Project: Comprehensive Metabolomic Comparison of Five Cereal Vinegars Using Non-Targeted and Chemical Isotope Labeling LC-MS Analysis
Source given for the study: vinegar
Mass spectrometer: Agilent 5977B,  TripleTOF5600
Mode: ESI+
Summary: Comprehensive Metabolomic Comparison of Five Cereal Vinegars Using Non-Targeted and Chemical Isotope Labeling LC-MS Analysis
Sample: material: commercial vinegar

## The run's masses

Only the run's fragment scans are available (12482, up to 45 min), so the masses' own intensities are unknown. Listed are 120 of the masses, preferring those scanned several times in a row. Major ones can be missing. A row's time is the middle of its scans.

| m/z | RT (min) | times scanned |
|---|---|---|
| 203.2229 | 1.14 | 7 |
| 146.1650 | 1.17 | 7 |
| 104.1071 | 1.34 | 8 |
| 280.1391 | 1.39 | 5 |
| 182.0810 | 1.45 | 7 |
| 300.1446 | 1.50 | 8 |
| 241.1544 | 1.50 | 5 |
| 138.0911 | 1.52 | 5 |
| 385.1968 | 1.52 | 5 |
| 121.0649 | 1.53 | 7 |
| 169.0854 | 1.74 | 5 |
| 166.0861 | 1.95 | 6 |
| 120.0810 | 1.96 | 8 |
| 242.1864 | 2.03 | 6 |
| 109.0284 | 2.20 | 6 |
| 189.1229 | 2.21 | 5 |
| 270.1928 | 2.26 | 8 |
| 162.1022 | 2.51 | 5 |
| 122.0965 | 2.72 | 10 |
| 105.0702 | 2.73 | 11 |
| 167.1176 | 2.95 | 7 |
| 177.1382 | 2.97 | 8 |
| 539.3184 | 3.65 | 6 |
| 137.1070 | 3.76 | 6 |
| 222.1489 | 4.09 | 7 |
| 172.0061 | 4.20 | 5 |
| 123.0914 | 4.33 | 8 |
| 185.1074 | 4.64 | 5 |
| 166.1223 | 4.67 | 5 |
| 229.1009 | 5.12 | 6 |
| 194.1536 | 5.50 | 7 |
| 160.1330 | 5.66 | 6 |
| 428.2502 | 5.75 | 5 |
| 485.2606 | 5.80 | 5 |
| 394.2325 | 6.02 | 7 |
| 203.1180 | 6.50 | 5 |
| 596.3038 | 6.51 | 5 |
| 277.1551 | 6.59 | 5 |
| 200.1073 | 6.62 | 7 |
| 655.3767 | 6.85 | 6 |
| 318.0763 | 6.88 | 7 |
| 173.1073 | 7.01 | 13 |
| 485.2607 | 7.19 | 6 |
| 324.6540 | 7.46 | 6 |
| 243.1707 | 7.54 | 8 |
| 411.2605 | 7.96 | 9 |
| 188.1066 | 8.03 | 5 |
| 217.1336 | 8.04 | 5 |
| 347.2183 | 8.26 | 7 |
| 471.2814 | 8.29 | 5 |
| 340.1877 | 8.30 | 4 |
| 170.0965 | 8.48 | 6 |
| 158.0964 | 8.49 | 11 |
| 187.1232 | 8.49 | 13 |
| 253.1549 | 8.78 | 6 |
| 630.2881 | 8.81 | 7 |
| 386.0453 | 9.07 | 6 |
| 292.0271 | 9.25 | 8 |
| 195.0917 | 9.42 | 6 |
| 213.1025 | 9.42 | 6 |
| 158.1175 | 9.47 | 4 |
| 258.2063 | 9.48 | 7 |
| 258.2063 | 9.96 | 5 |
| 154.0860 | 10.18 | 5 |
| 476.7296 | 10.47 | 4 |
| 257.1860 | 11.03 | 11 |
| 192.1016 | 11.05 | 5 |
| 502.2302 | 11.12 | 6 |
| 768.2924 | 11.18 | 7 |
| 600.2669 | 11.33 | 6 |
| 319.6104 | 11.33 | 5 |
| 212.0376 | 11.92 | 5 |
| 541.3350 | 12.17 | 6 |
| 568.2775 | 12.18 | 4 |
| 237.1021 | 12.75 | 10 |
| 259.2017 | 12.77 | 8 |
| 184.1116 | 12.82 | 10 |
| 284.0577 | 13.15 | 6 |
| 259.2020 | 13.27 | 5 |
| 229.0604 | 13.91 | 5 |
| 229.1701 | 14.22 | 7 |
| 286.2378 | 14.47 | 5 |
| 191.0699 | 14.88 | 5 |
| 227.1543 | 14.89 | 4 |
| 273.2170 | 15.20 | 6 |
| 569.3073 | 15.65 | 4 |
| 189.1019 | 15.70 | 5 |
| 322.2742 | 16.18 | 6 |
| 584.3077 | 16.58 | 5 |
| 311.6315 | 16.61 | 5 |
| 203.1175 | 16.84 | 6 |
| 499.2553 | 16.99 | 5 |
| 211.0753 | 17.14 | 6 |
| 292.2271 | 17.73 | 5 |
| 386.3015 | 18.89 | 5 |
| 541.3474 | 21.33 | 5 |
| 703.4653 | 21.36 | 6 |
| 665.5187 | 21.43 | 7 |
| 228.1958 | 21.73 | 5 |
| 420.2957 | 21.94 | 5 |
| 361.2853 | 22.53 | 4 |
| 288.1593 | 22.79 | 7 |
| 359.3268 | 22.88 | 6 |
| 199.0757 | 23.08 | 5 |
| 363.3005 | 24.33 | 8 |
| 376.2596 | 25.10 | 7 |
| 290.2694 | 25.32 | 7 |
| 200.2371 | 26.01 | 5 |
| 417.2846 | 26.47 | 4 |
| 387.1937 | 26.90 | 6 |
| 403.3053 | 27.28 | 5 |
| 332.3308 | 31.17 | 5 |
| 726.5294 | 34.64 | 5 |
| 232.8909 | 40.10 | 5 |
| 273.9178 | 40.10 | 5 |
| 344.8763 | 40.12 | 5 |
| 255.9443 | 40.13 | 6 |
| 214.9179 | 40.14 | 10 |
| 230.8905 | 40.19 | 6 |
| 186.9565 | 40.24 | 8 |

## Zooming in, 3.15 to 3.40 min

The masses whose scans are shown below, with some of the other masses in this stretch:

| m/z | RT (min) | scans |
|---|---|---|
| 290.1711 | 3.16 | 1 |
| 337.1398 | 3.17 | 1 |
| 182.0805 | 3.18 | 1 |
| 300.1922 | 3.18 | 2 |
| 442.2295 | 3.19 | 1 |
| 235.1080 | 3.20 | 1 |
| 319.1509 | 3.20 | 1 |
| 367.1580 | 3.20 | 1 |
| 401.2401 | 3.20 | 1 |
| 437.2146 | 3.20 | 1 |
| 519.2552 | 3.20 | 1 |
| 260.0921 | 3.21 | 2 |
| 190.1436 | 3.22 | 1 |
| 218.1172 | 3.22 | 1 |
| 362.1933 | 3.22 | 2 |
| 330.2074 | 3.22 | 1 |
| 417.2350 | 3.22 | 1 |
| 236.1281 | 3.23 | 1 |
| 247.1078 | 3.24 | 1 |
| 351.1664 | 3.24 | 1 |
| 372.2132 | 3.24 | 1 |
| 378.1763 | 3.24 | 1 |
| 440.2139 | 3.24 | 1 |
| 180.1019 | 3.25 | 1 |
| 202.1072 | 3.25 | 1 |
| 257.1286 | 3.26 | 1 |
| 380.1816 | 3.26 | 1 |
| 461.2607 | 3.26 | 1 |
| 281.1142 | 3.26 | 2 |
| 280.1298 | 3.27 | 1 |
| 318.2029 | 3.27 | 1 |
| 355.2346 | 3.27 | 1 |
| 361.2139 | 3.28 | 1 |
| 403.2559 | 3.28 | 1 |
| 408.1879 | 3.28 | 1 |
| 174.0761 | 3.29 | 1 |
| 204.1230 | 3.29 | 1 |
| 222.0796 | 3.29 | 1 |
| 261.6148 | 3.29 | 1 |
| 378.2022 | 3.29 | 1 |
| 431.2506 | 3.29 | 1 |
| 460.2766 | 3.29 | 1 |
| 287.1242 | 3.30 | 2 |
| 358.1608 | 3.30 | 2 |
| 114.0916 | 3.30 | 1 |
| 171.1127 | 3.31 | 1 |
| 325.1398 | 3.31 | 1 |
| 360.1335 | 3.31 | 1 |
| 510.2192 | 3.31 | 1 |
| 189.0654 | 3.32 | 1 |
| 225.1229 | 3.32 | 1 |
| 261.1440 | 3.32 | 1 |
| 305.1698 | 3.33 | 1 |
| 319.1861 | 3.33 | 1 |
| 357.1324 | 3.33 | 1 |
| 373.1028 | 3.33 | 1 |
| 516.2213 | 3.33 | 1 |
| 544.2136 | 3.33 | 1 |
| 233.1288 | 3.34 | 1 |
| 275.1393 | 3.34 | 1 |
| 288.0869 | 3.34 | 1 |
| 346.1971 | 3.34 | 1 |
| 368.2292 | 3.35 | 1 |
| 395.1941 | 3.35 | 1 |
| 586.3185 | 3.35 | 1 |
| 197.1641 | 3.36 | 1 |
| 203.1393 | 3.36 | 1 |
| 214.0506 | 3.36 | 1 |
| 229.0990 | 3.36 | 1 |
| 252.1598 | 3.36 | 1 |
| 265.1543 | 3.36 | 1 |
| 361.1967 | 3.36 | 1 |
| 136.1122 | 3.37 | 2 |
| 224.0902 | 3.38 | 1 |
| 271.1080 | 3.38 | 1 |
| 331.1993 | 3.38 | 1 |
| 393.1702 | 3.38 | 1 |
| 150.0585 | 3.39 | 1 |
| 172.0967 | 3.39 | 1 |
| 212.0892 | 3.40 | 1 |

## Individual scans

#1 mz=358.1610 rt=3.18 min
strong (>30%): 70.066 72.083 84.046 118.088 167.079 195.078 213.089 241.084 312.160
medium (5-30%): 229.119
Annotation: Tentative composition C15H24N3O7+. A better scan would help confirm this. Estimated probability 0.90.
Fragment ions: 241.084 = C10H13N2O5+; 229.119 = C10H17N2O4+; 213.089 = C9H13N2O4+; 195.078 = C9H11N2O3+; 118.088 = C5H12NO2+; 84.046 = C4H6NO+; 70.066 = C4H8N+

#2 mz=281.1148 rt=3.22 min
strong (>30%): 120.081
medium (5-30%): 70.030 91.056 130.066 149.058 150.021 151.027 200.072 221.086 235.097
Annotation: Tentatively Asp-Phe, NC(CC(=O)O)C(=O)NC(Cc1ccccc1)C(=O)O or a related isomer (C13H16N2O5, [M+H]+). Estimated probability 0.62. Class: Carboxylic acids and derivatives.
Fragment ions: 200.072 = C12H10NO2+; 151.027 = C7H5NO3+•; 130.066 = C9H8N+; 120.081 = C8H10N+; 70.030 = C3H4NO+

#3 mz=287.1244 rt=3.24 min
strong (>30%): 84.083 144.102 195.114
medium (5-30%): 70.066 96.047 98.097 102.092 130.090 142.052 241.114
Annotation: Low-mass fragments fit 98.097 C6H12N+, 70.066 C4H8N+.

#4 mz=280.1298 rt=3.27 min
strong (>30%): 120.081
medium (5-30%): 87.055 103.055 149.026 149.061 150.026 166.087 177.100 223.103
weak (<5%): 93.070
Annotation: Likely Gly-Gly-Phe, NCC(=O)NCC(=O)NC(Cc1ccccc1)C(=O)O or a close isomer (C13H17N3O4, [M+H]+). Estimated probability 0.71. Class: Carboxylic acids and derivatives.
Fragment ions: 166.087 = C9H12NO2+; 149.061 = C9H9O2+; 120.081 = C8H10N+; 103.055 = C8H7+; 93.070 = C7H9+; 87.055 = C3H7N2O+

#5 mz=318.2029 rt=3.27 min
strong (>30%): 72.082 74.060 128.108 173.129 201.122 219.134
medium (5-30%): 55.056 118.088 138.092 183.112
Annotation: Tentative composition C14H28N3O5+. This ion alone may not settle the call. Estimated probability 0.75.
Fragment ions: 219.134 = C9H19N2O4+; 173.129 = C8H17N2O2+; 138.092 = C8H12NO+; 128.108 = C7H14NO+; 74.060 = C3H8NO+

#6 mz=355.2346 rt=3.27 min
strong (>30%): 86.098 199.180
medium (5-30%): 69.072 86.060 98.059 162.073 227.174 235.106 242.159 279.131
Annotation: Low-mass fragments fit 86.060 C4H8NO+.

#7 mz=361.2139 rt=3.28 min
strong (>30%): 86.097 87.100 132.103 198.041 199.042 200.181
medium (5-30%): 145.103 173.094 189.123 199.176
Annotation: Tentative composition C16H30N3O6+. The selected precursor is its M+1 isotope peak. Estimated probability 0.66.

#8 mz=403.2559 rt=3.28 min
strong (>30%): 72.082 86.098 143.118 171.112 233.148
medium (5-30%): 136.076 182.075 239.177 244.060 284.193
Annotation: Ion C18H35N4O6+, likely [M+H]+ of C18H34N4O6; structure open. Estimated probability 0.93. Class: Polypeptides.
Fragment ions: 239.177 = C13H23N2O2+; 171.112 = C8H15N2O2+; 143.118 = C7H15N2O+; 136.076 = C8H10NO+; 86.098 = C5H12N+; 72.082 = C4H10N+

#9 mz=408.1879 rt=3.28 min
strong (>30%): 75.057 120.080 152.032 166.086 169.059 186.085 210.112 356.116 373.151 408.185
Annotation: Losses from the precursor: H2O + NH3 to 373.151.

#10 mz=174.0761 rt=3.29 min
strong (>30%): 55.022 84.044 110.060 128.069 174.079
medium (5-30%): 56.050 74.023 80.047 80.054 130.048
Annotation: Losses from the precursor: CH2O2 + H2O to 110.060. Low-mass fragments fit 74.023 C2H4NO2+, 56.050 C3H6N+.

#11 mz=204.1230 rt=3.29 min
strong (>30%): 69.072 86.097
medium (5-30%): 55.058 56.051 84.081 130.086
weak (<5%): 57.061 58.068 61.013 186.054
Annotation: The ion is C9H18NO4+. Estimated probability 0.96. Class: Carboxylic acids and derivatives.
Fragment ions: 130.086 = C6H12NO2+; 86.097 = C5H12N+; 84.081 = C5H10N+

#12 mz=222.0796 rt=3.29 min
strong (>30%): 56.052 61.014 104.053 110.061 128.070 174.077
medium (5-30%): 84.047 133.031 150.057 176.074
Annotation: Ion C8H16NO4S+, likely [M+H]+ of C8H15NO4S; structure open. Estimated probability 1.00. Class: Carboxylic acids and derivatives.
Fragment ions: 176.074 = C7H14NO2S+; 174.077 = C7H12NO4+; 133.031 = C5H9O2S+; 128.070 = C6H10NO2+; 110.061 = C6H8NO+; 104.053 = C4H10NS+

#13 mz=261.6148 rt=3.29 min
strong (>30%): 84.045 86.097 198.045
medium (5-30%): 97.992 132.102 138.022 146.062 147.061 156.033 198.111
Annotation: No annotation.

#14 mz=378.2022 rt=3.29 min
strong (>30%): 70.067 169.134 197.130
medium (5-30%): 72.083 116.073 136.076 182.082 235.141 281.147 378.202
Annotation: Tentatively Pro-Val-Tyr, CC(C)C(NC(=O)C1CCCN1)C(=O)NC(Cc1ccc(O)cc1)C(=O)O or a related isomer (C19H27N3O5, [M+H]+). Estimated probability 0.65.
Fragment ions: 378.202 = C19H28N3O5+ (precursor); 197.130 = C10H17N2O2+; 182.082 = C9H12NO3+; 169.134 = C9H17N2O+; 136.076 = C8H10NO+

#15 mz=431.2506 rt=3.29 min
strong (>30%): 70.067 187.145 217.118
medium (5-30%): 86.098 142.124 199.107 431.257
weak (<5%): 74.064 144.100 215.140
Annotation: Ion C19H35N4O7+, likely [M+H]+ of C19H34N4O7; structure open. Estimated probability 0.97. Class: Polypeptides.
Fragment ions: 217.118 = C9H17N2O4+; 215.140 = C10H19N2O3+; 199.107 = C9H15N2O3+; 187.145 = C9H19N2O2+; 142.124 = C8H16NO+
Candidates for C19H34N4O7 [M+H]+, with the chance of each: CCC(C)C(N)C(=O)NC(C(=O)N1CCCC1C(=O)NC(C(=O)O)C(C)O)C(C)O (in silico), p=0.20; something else, p=0.80

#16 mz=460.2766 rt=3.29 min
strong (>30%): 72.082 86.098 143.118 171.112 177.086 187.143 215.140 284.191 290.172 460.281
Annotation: Low-mass fragments fit 86.098 C5H12N+.

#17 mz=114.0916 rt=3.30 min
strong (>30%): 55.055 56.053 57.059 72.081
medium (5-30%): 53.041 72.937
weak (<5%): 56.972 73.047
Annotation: The ion is C6H12NO+. Estimated probability 0.99.
Fragment ions: 72.081 = C4H10N+; 55.055 = C4H7+

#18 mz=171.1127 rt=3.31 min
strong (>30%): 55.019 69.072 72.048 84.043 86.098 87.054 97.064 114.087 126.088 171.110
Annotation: Low-mass fragments fit 87.054 C3H7N2O+.

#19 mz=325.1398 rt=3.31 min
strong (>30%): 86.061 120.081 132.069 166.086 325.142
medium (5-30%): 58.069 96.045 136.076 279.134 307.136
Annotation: Ion C15H21N2O6+, likely [M+H]+ of C15H20N2O6; structure open. Estimated probability 0.97. Class: Carboxylic acids and derivatives.
Fragment ions: 325.142 = C15H21N2O6+ (precursor); 279.134 = C14H19N2O4+; 136.076 = C8H10NO+; 132.069 = C8H8N2+•; 120.081 = C8H10N+; 96.045 = C5H6NO+; 86.061 = C4H8NO+

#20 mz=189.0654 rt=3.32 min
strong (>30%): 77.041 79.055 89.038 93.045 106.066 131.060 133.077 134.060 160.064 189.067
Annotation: Ion C10H9N2O2+, likely [M+H]+ of C10H8N2O2; structure open. Estimated probability 0.96.
Fragment ions: 189.067 = C10H9N2O2+ (precursor); 160.064 = C9H8N2O+•; 134.060 = C8H8NO+; 133.077 = C8H9N2+; 131.060 = C8H7N2+; 106.066 = C7H8N+; 93.045 = C5H5N2+; 89.038 = C7H5+; 79.055 = C6H7+

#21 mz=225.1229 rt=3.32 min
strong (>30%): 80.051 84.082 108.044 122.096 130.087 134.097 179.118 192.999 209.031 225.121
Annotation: Ion C11H17N2O3+, likely [M+H]+ of C11H16N2O3; structure open. Estimated probability 0.98. Class: Carboxylic acids and derivatives.
Fragment ions: 179.118 = C10H15N2O+; 134.097 = C9H12N+; 130.087 = C6H12NO2+; 122.096 = C8H12N+; 108.044 = C6H6NO+; 84.082 = C5H10N+; 80.051 = C5H6N+

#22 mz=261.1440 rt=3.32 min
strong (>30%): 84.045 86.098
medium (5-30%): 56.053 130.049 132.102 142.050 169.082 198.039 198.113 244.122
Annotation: Tentatively gamma-Glutamylleucine, CC(C)CC(NC(=O)CCC(N)C(=O)O)C(=O)O or a related isomer (C11H20N2O5, [M+H]+). Estimated probability 0.54. Class: Carboxylic acids and derivatives. A better scan would help confirm this.
Fragment ions: 198.113 = C10H16NO3+; 169.082 = C4H13N2O5+; 142.050 = C6H8NO3+; 132.102 = C6H14NO2+; 84.045 = C4H6NO+
Candidates for C11H20N2O5 [M+H]+, with the chance of each: gamma-Glu-Ile, CCC(C)C(NC(=O)CCC(N)C(=O)O)C(=O)O, p=0.18; gamma-Glutamylleucine, CC(C)CC(NC(=O)CCC(N)C(=O)O)C(=O)O, p=0.18; Glu-Leu, CC(C)CC(NC(=O)C(N)CCC(=O)O)C(=O)O, p=0.04; something else, p=0.60

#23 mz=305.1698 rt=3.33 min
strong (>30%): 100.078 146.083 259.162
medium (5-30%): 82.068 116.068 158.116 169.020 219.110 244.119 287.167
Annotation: The ion is C13H25N2O6+. A better scan would help confirm this.

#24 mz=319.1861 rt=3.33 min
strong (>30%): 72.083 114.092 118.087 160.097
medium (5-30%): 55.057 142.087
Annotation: The ion is C14H27N2O6+. Estimated probability 0.99.
Fragment ions: 160.097 = C7H14NO3+; 142.087 = C7H12NO2+; 118.087 = C5H12NO2+; 114.092 = C6H12NO+

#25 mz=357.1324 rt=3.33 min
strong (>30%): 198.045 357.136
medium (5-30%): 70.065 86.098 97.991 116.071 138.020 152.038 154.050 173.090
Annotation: Low-mass fragments fit 116.071 C5H10NO2+, 86.098 C5H12N+, 70.065 C4H8N+.

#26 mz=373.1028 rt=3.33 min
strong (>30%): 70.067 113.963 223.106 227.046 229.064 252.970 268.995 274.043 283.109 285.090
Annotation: Losses from the precursor: C6H10O4 to 227.046.

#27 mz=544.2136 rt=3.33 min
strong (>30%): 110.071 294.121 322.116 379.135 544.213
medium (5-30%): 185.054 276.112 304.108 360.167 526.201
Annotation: Ion C24H30N7O8+, likely [M+H]+ of C24H29N7O8; structure open. Estimated probability 0.87. Class: Polypeptides.
Fragment ions: 544.213 = C24H30N7O8+ (precursor); 379.135 = C15H19N6O6+; 322.116 = C13H16N5O5+; 304.108 = C18H14N3O2+; 294.121 = C12H16N5O4+; 110.071 = C5H8N3+

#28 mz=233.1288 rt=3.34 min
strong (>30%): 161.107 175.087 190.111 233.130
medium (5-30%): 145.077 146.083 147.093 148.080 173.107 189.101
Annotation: Ion C13H17N2O2+, likely [M+H]+ of C13H16N2O2; structure open. Estimated probability 0.83.
Fragment ions: 233.130 = C13H17N2O2+ (precursor); 190.111 = C11H14N2O+•; 175.087 = C10H11N2O+; 173.107 = C11H13N2+; 147.093 = C9H11N2+; 146.083 = C9H10N2+•; 145.077 = C9H9N2+

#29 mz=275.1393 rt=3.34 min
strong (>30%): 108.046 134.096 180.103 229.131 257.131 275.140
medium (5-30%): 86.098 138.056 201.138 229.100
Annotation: Tentative composition C15H19N2O3+.

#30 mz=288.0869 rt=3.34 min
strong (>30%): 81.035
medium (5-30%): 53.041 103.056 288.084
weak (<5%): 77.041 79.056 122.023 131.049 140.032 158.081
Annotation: The ion is C15H14NO5+. A better scan would help confirm this. Estimated probability 0.95.
Fragment ions: 131.049 = C9H7O+; 122.023 = C6H4NO2+; 81.035 = C5H5O+

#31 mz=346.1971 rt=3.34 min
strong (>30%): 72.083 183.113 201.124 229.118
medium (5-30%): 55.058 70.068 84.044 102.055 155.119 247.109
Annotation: Ion C15H28N3O6+, likely [M+H]+ of C15H27N3O6; structure open. Estimated probability 0.94.
Fragment ions: 247.109 = C13H15N2O3+; 229.118 = C10H17N2O4+; 201.124 = C9H17N2O3+; 183.113 = C9H15N2O2+; 155.119 = C8H15N2O+; 102.055 = C4H8NO2+; 84.044 = C4H6NO+
Candidates for C15H27N3O6 [M+H]+, with the chance of each: Glu-Val-Val, CC(C)C(NC(=O)C(NC(=O)C(N)CCC(=O)O)C(C)C)C(=O)O, p=0.45; Val-Glu-Val, CC(C)C(N)C(=O)NC(CCC(=O)O)C(=O)NC(C(=O)O)C(C)C, p=0.04; Leu-Asp-Val, CC(C)CC(N)C(=O)NC(CC(=O)O)C(=O)NC(C(=O)O)C(C)C, p=0.03; something else, p=0.48

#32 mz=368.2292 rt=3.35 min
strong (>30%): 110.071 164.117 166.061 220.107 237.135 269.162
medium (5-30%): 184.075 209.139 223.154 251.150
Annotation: Tentatively CC(C)CC(NC(=O)C(Cc1cnc[nH]1)NC(=O)C(N)C(C)C)C(=O)O or a related isomer (C17H29N5O4, [M+H]+). Estimated probability 0.52. Class: Polypeptides.
Fragment ions: 269.162 = C12H21N4O3+; 251.150 = C12H19N4O2+; 237.135 = C11H17N4O2+; 220.107 = C11H14N3O2+; 166.061 = C7H8N3O2+; 110.071 = C5H8N3+
Candidates for C17H29N5O4 [M+H]+, with the chance of each: CCC(C)C(NC(=O)C(Cc1cnc[nH]1)NC(=O)C(N)C(C)C)C(=O)O, p=0.12; CC(C)CC(NC(=O)C(Cc1cnc[nH]1)NC(=O)C(N)C(C)C)C(=O)O, p=0.12; something else, p=0.76

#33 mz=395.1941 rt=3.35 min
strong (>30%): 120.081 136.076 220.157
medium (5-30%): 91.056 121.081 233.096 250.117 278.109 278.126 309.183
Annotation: Low-mass fragments fit 120.081 C8H10N+.

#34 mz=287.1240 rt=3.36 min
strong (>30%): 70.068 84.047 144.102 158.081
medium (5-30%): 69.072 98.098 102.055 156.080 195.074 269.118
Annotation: Losses from the precursor: C5H7NO3 to 158.081. Low-mass fragments fit 102.055 C4H8NO2+, 98.098 C6H12N+.

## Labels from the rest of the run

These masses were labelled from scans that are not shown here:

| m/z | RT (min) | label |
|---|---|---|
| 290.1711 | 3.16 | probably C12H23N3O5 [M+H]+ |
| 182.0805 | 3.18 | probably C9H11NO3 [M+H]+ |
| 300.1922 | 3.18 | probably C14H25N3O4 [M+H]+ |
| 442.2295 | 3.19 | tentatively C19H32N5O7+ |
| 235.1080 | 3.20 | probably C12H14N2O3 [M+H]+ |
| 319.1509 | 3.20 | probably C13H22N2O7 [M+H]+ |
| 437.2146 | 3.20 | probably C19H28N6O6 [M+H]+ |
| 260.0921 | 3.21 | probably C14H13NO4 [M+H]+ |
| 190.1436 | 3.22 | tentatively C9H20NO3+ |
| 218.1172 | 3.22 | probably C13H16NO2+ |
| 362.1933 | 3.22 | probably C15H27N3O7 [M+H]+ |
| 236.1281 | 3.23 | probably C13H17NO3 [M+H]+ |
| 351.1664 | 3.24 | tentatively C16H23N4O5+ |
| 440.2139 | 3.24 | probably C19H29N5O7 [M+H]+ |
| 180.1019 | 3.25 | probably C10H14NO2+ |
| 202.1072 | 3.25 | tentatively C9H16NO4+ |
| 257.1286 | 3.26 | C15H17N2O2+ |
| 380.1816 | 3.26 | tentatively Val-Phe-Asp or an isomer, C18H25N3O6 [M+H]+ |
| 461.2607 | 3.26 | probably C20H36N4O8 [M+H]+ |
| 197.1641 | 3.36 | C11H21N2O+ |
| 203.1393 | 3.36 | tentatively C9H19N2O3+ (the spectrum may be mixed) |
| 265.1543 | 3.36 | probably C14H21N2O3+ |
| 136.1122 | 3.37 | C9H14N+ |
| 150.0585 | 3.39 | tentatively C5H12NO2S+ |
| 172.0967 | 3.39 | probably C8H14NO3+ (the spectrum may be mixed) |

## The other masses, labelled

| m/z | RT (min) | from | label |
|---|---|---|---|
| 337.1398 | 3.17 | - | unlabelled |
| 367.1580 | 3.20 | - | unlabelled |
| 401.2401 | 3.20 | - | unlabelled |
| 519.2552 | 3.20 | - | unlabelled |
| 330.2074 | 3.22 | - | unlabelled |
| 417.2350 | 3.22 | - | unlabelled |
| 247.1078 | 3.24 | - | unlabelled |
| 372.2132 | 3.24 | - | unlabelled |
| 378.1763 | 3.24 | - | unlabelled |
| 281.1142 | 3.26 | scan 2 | tentatively Asp-Phe or an isomer, C13H16N2O5 [M+H]+ |
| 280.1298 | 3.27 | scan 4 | likely Gly-Gly-Phe or an isomer, C13H17N3O4 [M+H]+ |
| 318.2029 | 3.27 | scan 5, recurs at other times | tentatively C14H28N3O5+ (perhaps background, or a peak's tail) |
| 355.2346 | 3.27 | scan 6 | unlabelled |
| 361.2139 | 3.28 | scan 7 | perhaps an isotope peak of C16H30N3O6+ |
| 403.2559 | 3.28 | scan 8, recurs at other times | probably C18H34N4O6 [M+H]+ (perhaps background, or a peak's tail) |
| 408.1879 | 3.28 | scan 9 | unlabelled |
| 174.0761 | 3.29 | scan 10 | unlabelled |
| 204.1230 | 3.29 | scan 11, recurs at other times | C9H18NO4+ (perhaps background, or a peak's tail) |
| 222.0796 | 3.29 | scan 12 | probably C8H15NO4S [M+H]+ |
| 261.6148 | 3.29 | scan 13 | unlabelled |
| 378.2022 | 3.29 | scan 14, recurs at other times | tentatively Pro-Val-Tyr or an isomer, C19H27N3O5 [M+H]+ (perhaps background, or a peak's tail) |
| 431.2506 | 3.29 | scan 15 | probably C19H34N4O7 [M+H]+ |
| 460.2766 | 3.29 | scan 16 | unlabelled |
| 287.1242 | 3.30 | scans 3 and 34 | unlabelled |
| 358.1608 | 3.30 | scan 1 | tentatively C15H24N3O7+ |
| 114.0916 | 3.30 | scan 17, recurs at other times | C6H12NO+ (perhaps background, or a peak's tail) |
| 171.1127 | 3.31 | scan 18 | unlabelled |
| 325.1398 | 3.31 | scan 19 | probably C15H20N2O6 [M+H]+ |
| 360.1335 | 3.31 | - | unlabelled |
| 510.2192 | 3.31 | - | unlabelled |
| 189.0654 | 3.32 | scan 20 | probably C10H8N2O2 [M+H]+ |
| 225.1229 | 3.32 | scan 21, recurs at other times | probably C11H16N2O3 [M+H]+ (perhaps background, or a peak's tail) |
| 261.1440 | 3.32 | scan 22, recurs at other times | tentatively gamma-Glutamylleucine or an isomer, C11H20N2O5 [M+H]+ (perhaps background, or a peak's tail) |
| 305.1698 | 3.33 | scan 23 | probably C13H25N2O6+ |
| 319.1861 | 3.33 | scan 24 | C14H27N2O6+ |
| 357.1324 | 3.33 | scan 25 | unlabelled |
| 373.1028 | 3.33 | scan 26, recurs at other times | unlabelled (perhaps background, or a peak's tail) |
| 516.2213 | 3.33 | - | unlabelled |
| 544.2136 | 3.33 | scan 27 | probably C24H29N7O8 [M+H]+ |
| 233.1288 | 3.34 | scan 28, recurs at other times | probably C13H16N2O2 [M+H]+ (perhaps background, or a peak's tail) |
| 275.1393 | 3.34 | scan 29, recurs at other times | tentatively C15H19N2O3+ (perhaps background, or a peak's tail) |
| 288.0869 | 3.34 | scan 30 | probably C15H14NO5+ |
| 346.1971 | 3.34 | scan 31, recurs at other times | probably C15H27N3O6 [M+H]+ (perhaps background, or a peak's tail) |
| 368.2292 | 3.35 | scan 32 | tentatively CC(C)CC(NC(=O)C(Cc1cnc[nH]1)NC(=O)C(N)C(C)C)C(=O)O or an isomer, C17H29N5O4 [M+H]+ |
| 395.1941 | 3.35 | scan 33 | unlabelled |
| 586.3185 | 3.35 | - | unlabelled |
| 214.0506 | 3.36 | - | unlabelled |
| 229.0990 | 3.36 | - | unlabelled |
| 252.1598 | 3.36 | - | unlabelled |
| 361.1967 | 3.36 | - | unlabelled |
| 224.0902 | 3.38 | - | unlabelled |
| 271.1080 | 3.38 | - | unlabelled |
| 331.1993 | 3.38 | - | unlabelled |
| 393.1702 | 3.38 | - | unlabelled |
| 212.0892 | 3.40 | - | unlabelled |